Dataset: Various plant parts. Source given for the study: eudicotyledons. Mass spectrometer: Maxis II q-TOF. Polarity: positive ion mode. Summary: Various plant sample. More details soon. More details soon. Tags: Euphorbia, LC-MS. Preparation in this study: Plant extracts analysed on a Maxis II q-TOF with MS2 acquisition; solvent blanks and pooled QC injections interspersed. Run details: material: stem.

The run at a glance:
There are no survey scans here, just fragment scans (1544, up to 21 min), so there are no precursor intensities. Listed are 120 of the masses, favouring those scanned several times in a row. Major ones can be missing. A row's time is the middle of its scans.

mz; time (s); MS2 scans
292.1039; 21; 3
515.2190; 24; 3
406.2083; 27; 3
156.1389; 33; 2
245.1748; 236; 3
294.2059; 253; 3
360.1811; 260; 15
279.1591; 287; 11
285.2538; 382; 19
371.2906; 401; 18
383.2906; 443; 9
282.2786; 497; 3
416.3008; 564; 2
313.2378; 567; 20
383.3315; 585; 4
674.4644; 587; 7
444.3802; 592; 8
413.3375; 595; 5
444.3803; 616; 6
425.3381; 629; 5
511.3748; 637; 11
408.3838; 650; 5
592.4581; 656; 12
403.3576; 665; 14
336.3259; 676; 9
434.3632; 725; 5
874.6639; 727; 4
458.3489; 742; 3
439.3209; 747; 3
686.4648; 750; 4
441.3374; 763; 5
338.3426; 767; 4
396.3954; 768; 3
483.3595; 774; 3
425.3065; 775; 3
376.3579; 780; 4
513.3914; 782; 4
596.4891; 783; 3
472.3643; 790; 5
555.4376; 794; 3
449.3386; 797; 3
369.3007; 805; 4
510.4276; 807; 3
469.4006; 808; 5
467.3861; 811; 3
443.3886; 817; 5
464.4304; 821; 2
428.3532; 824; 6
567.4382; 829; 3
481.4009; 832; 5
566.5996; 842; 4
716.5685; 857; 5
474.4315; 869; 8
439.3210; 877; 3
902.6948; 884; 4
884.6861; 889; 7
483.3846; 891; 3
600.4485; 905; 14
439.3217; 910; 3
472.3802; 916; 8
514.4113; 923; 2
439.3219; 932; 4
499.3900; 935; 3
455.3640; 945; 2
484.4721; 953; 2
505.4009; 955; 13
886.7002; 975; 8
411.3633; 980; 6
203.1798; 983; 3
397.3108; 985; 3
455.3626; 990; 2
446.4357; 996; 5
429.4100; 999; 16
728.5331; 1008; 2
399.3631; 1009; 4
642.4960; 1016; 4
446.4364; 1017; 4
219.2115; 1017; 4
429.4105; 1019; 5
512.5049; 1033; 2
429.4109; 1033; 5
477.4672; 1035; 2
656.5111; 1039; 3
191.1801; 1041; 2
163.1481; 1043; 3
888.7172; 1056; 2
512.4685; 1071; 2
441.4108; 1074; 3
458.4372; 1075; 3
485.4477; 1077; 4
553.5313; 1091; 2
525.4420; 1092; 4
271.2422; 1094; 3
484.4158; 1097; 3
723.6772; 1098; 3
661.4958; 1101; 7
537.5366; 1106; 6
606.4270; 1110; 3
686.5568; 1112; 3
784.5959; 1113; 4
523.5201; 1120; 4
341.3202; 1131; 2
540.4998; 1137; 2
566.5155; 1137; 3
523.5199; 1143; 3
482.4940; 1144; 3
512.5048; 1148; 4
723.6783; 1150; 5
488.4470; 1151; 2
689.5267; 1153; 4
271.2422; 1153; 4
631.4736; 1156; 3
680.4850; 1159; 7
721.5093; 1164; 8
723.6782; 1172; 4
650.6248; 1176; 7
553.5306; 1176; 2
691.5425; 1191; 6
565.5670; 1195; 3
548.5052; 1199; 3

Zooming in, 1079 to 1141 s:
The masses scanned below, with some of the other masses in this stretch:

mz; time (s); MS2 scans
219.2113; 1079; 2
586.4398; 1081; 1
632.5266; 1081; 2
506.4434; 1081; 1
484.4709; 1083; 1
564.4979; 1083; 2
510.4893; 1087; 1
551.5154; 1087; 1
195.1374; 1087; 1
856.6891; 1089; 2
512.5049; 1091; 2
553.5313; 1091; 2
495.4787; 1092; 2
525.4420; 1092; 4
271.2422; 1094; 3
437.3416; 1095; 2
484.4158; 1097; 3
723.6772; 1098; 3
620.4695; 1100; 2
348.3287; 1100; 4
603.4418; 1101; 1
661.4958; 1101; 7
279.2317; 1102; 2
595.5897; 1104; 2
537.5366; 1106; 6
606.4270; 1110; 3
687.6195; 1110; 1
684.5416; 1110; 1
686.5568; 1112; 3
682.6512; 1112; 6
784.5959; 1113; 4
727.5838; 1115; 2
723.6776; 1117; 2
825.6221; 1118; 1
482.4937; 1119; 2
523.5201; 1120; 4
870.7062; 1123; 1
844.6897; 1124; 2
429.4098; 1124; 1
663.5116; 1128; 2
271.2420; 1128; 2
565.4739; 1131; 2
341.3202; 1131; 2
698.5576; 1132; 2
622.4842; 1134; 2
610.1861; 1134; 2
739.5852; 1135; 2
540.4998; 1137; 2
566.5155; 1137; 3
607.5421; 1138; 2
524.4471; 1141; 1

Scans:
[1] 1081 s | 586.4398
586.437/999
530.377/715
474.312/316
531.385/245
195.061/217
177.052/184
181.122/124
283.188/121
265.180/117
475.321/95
Precursor loses C4H8 to 530.377.

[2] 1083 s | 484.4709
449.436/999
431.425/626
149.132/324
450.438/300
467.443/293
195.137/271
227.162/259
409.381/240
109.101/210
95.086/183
Best ion formula, uncertain: C30H62NO3+. Confidence 0.65.
Peak assignments: 467.443 C30H59O3+ | 449.436 C30H57O2+ | 431.425 C30H55O+ | 227.162 C13H23O3+ | 195.137 C12H19O2+ | 109.101 C8H13+ | 95.086 C7H11+

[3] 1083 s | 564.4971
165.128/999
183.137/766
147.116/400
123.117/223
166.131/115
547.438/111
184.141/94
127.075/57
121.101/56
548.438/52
Best ion formula, uncertain: C35H66NO4+. Confidence 0.51.
Peak assignments: 183.137 C11H19O2+ | 165.128 C11H17O+ | 147.116 C11H15+ | 127.075 C7H11O2+

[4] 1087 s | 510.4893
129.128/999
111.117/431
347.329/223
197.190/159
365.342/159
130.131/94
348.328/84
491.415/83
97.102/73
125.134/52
Best ion formula, uncertain: C32H64NO3+. Confidence 0.80.
Peak assignments: 365.342 C24H45O2+ | 197.190 C13H25O+ | 129.128 C8H17O+ | 111.117 C8H15+

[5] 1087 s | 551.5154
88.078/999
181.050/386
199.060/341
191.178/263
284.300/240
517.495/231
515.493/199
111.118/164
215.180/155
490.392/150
Best ion formula, uncertain: C34H67N2O3+. Another ion of the same compound would help confirm this. Much of the strong signal is not assigned to this ion.

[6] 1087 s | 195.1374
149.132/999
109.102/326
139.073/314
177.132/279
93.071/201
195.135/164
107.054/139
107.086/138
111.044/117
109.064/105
C12H19O2+; most likely C12H18O2 as [M+H]+. No structure assigned. Confidence 0.75.
Structure candidates, most likely first: 15% 5-(6-Methyl-6-hydroxyheptyl)furan-2(5H)-one, CC(C)(O)CCCCCC1C=CC(=O)O1 as [M+H-H2O]+ | 11% Cnidilide, CCCCC1OC(=O)C2C=CCCC12 as [M+H]+ | 74% none of these
Peak assignments: 111.044 C6H7O2+ | 109.102 C8H13+ | 109.064 C7H9O+ | 107.086 C8H11+

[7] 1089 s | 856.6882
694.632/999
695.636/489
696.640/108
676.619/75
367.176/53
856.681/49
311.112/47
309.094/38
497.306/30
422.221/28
C49H94NO10+; most likely C49H93NO10 as [M+H]+. No structure assigned. Confidence 0.78.
Structure candidates for C49H93NO10 [M+H]+, most likely first: 6% gracilarioside, CCCCCCCCCCCCCCCCCCCCCCCC(O)C(=O)NC(COC1OC(CO)C(O)C(O)C1O)C(O)C(O)CC=CCCCCC1CC1CCCC | 94% none of these
Peak assignments: 856.681 precursor | 694.632 C43H84NO5+ | 676.619 C43H82NO4+ | 367.176 C19H27O7+ | 311.112 C15H19O7+

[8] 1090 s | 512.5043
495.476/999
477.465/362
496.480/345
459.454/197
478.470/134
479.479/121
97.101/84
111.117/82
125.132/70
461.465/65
C32H66NO3+; most likely C32H62O3 as [M+NH4]+. No structure assigned. Confidence 0.96.
Peak assignments: 495.476 C32H63O3+ | 477.465 C32H61O2+ | 459.454 C32H59O+ | 125.132 C9H17+ | 111.117 C8H15+ | 97.101 C7H13+

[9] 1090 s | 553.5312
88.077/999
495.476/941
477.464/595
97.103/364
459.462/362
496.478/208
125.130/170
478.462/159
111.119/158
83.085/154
Ion formula C34H69N2O3+; adduct and structure open. Another ion of the same compound would help confirm this.

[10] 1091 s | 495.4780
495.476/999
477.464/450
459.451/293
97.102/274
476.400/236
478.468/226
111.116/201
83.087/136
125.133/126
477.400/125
Comes out with scan 8, and together they fit one molecule, C32H62O3, as [M+NH4]+ there and [M+H]+ here. So this ion is probably C32H63O3+.

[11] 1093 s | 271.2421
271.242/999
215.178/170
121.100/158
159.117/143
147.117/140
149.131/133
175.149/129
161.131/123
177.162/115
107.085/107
Ion formula C20H31+; adduct and structure open. Confidence 1.00.
Peak assignments: 271.242 precursor | 215.178 C16H23+ | 175.149 C13H19+ | 159.117 C12H15+ | 147.117 C11H15+ | 107.085 C8H11+

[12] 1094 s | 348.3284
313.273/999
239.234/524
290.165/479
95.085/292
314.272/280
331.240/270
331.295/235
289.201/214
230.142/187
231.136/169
Fragments with one fitting formula: 95.085 C7H11+.

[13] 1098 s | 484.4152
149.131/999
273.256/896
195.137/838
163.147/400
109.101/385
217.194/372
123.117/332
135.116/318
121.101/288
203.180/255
Best ion formula, uncertain: C32H54NO2+. Confidence 0.74.
Peak assignments: 273.256 C20H33+ | 217.194 C16H25+ | 203.180 C15H23+ | 195.137 C12H19O2+ | 109.101 C8H13+

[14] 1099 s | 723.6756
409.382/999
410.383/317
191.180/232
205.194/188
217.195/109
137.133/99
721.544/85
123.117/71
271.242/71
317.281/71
Ion formula C48H87N2O2+; adduct and structure open. Another ion of the same compound would help confirm this. Confidence 0.91.
Peak assignments: 409.382 C30H49+ | 271.242 C20H31+ | 217.195 C16H25+ | 205.194 C15H25+ | 191.180 C14H23+ | 137.133 C10H17+

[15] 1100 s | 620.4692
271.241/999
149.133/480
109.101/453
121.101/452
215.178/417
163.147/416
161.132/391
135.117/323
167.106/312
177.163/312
C40H62NO4+; most likely C40H58O4 as [M+NH4]+. No structure assigned. Confidence 0.81.
Peak assignments: 271.241 C20H31+ | 215.178 C16H23+ | 177.163 C13H21+ | 167.106 C10H15O2+ | 161.132 C12H17+ | 109.101 C8H13+

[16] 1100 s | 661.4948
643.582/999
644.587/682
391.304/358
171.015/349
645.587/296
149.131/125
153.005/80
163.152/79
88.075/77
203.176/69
Best ion formula, uncertain: C42H65N2O4+. Another ion of the same compound would help confirm this. Much of the strong signal is not assigned to this ion.

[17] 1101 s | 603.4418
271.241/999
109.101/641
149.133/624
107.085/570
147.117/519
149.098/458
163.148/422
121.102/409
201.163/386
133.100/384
Elutes with scan 15, and together they fit one molecule, C40H58O4, as [M+NH4]+ there and [M+H]+ here. So this ion is probably C40H59O4+.
Peak assignments: 271.241 C20H31+ | 201.163 C15H21+ | 147.117 C11H15+ | 133.100 C10H13+ | 109.101 C8H13+ | 107.085 C8H11+

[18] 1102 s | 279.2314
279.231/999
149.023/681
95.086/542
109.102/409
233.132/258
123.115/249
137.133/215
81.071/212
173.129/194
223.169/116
Ion formula C18H31O2+; adduct and structure open. Confidence 0.99.
Peak assignments: 279.231 precursor | 223.169 C14H23O2+ | 137.133 C10H17+ | 109.102 C8H13+ | 95.086 C7H11+ | 81.071 C6H9+

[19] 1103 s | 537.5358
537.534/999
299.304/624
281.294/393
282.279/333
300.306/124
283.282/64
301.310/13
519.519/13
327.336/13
[M+H]+ of C34H68N2O2; a weak lead is N-[2-(hexadecanoylamino)ethyl]hexadecanamide, CCCCCCCCCCCCCCCC(=O)NCCNC(=O)CCCCCCCCCCCCCCC or something close to it. Confidence 0.66. Likely class: Fatty Acyls.
Peak assignments: 537.534 precursor | 299.304 C18H39N2O+ | 282.279 C18H36NO+ | 281.294 C18H37N2+

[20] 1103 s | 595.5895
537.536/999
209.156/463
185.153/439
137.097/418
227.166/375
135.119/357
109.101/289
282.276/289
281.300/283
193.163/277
Fragments with one fitting formula: 109.101 C8H13+.

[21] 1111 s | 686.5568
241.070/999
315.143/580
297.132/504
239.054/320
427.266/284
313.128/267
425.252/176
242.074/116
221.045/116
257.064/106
Best ion formula, uncertain: C39H76NO8+. Confidence 0.59.
Peak assignments: 315.143 C15H23O7+ | 313.128 C15H21O7+ | 297.132 C15H21O6+ | 257.064 C11H13O7+ | 241.070 C11H13O6+ | 239.054 C11H11O6+ | 221.045 C11H9O5+

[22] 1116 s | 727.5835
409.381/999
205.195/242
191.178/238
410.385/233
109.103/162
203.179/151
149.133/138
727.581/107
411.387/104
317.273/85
Unassigned.

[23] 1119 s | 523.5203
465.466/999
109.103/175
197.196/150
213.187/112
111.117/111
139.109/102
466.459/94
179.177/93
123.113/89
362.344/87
Ion formula C33H67N2O2+; adduct and structure open. Another ion of the same compound would help confirm this. Confidence 0.93.
Peak assignments: 466.459 C30H60NO2+ | 465.466 C31H61O2+ | 111.117 C8H15+

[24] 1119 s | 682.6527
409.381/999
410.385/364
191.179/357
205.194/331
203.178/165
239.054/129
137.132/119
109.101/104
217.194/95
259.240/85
C46H84NO2+; most likely C46H80O2 as [M+NH4]+. No structure assigned. Confidence 0.93.
Peak assignments: 409.381 C30H49+ | 259.240 C19H31+ | 217.194 C16H25+ | 205.194 C15H25+ | 203.178 C15H23+ | 191.179 C14H23+ | 137.132 C10H17+ | 109.101 C8H13+

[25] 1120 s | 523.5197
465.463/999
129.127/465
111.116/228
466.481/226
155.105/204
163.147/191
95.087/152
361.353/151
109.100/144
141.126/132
Ion formula C33H67N2O2+; adduct and structure open. Another ion of the same compound would help confirm this. Confidence 0.94.
Peak assignments: 465.463 C31H61O2+ | 129.127 C8H17O+ | 111.116 C8H15+ | 109.100 C8H13+ | 95.087 C7H11+

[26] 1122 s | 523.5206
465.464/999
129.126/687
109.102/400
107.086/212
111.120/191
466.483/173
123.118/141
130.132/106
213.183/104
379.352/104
Ion formula C33H67N2O2+; adduct and structure open. Another ion of the same compound would help confirm this. Confidence 0.92.
Peak assignments: 465.464 C31H61O2+ | 109.102 C8H13+ | 107.086 C8H11+

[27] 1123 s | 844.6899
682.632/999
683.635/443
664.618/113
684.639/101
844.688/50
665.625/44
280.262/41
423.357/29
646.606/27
C48H94NO10+; most likely C48H93NO10 as [M+H]+. No structure assigned. Confidence 0.95. Likely class: Sphingolipids.
Peak assignments: 844.688 precursor | 682.632 C42H84NO5+ | 665.625 C46H81O2+ | 664.618 C46H80O2+• | 280.262 C18H34NO+

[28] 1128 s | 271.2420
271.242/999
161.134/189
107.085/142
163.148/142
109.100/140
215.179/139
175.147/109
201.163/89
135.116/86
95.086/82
Ion formula C20H31+; adduct and structure open. Confidence 1.00.
Peak assignments: 271.242 precursor | 215.179 C16H23+ | 201.163 C15H21+ | 175.147 C13H19+ | 109.100 C8H13+ | 107.085 C8H11+ | 95.086 C7H11+

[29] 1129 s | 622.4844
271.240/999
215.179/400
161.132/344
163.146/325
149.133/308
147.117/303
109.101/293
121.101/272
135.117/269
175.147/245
C40H64NO4+; most likely C40H60O4 as [M+NH4]+. No structure assigned. Confidence 0.96.
Peak assignments: 271.240 C20H31+ | 215.179 C16H23+ | 175.147 C13H19+ | 161.132 C12H17+ | 147.117 C11H15+ | 109.101 C8H13+

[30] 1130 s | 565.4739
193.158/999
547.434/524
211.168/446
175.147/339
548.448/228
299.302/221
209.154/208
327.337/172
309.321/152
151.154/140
Candidate ion formulas, none certain: C37H61N2O2+ 0.66. If C37H61N2O2+: fragment formulas: 548.448 C37H58NO2+, 327.337 C20H43N2O+, 211.168 C13H23O2+, 209.154 C13H21O2+, 193.158 C13H21O+, 175.147 C13H19+. Precursor loses NH3 to 548.448.

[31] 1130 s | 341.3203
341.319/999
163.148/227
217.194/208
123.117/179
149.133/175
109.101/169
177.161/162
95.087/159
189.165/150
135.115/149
Ion formula C25H41+; adduct and structure open. Confidence 1.00.
Peak assignments: 341.319 precursor | 217.194 C16H25+ | 189.165 C14H21+ | 109.101 C8H13+

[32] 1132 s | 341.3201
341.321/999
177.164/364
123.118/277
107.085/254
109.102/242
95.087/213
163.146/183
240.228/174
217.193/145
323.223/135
Fragments with one fitting formula: 109.102 C8H13+.

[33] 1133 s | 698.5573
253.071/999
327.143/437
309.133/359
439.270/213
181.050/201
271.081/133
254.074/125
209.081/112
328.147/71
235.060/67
C40H76NO8+; most likely C40H72O8 as [M+NH4]+. No structure assigned. Confidence 0.85.
Peak assignments: 327.143 C16H23O7+ | 309.133 C16H21O6+ | 271.081 C12H15O7+ | 253.071 C12H13O6+ | 235.060 C12H11O5+ | 209.081 C11H13O4+ | 181.050 C9H9O4+

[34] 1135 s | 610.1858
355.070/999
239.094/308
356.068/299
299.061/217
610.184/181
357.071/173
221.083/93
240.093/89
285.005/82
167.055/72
Likely siloxane background ion. Confidence 0.95.

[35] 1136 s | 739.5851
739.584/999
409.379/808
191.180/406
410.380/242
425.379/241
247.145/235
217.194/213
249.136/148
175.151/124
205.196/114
Not annotated.

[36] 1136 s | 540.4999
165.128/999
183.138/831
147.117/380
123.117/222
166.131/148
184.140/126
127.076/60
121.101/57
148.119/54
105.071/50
Ion formula C33H66NO4+; adduct and structure open. Confidence 0.97.
Peak assignments: 183.138 C11H19O2+ | 165.128 C11H17O+ | 147.117 C11H15+ | 127.076 C7H11O2+ | 105.071 C8H9+

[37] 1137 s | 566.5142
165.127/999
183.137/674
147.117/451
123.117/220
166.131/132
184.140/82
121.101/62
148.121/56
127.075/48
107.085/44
Best ion formula, uncertain: C35H68NO4+. Confidence 0.51.
Peak assignments: 183.137 C11H19O2+ | 165.127 C11H17O+ | 147.117 C11H15+ | 127.075 C7H11O2+ | 107.085 C8H11+

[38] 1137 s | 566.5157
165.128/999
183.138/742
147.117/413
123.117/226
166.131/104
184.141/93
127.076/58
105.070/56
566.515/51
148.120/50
Best ion formula, uncertain: C35H68NO4+. Confidence 0.51.
Peak assignments: 566.515 precursor | 183.138 C11H19O2+ | 165.128 C11H17O+ | 147.117 C11H15+ | 127.076 C7H11O2+ | 105.070 C8H9+

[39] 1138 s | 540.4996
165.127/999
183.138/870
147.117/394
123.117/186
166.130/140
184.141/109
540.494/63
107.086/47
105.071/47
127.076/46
C33H66NO4+; most likely C33H62O4 as [M+NH4]+. No structure assigned. Confidence 0.95.
Peak assignments: 540.494 precursor | 183.138 C11H19O2+ | 165.127 C11H17O+ | 147.117 C11H15+ | 127.076 C7H11O2+ | 107.086 C8H11+

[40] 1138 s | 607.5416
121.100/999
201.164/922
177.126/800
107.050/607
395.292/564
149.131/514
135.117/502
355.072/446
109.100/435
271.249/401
Fragments with one fitting formula: 107.050 C7H7O+.

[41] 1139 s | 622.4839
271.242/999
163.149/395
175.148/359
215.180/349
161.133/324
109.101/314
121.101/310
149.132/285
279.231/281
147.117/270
C40H64NO4+; most likely C40H60O4 as [M+NH4]+. No structure assigned. Confidence 0.96.
Peak assignments: 279.231 C18H31O2+ | 271.242 C20H31+ | 215.180 C16H23+ | 175.148 C13H19+ | 161.133 C12H17+ | 147.117 C11H15+ | 109.101 C8H13+

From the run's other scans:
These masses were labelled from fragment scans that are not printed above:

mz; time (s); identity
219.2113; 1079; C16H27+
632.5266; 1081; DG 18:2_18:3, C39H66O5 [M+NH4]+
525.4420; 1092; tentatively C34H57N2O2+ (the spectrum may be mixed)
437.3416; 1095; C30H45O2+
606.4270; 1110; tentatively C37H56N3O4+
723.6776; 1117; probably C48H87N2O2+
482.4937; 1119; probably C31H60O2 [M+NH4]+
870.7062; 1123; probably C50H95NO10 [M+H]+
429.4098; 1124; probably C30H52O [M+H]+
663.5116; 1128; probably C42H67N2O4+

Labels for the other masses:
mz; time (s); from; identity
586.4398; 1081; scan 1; unlabelled
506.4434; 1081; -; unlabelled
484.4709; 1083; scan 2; tentatively C30H62NO3+
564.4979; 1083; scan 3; tentatively C35H66NO4+
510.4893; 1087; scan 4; tentatively C32H64NO3+
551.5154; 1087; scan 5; tentatively C34H67N2O3+ (the spectrum may be mixed)
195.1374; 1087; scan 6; probably C12H18O2 [M+H]+
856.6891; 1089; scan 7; probably C49H93NO10 [M+H]+
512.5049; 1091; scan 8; probably C32H62O3 [M+NH4]+
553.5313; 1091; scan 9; probably C34H69N2O3+
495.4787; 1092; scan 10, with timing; probably [M+H]+ of the molecule that gives 512.5049 (C32H62O3)
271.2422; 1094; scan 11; C20H31+
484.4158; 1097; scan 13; tentatively C32H54NO2+
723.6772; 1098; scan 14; probably C48H87N2O2+
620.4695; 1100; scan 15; probably C40H58O4 [M+NH4]+
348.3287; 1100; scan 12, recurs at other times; unlabelled (perhaps background, or a peak's tail)
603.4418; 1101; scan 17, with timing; probably [M+H]+ of the molecule that gives 620.4695 (C40H58O4)
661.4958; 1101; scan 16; tentatively C42H65N2O4+ (the spectrum may be mixed)
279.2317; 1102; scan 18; C18H31O2+
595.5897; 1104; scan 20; unlabelled
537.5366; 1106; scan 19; tentatively N-[2-(hexadecanoylamino)ethyl]hexadecanamide or an isomer, C34H68N2O2 [M+H]+, usually a lab contaminant
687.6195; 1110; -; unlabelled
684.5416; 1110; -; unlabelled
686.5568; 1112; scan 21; tentatively C39H76NO8+
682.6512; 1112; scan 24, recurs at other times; probably C46H80O2 [M+NH4]+ (perhaps background, or a peak's tail)
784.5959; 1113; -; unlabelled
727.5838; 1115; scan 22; unlabelled
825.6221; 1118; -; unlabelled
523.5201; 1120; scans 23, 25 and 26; probably C33H67N2O2+
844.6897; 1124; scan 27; probably C48H93NO10 [M+H]+
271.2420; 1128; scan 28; C20H31+
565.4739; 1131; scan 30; unlabelled
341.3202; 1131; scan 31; C25H41+
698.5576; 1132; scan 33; probably C40H72O8 [M+NH4]+
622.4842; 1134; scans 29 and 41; probably C40H60O4 [M+NH4]+
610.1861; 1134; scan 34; probably a siloxane background ion
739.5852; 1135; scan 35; unlabelled
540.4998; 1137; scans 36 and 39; probably C33H62O4 [M+NH4]+
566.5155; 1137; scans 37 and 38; tentatively C35H68NO4+
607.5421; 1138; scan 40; unlabelled
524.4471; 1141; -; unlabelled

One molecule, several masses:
- At 1091 s, 2 masses probably come from one molecule, C32H62O3: 512.5049 [M+NH4]+ and 495.4787 [M+H]+.
- At 1100 s, 2 masses probably come from one molecule, C40H58O4: 620.4695 [M+NH4]+ and 603.4418 [M+H]+.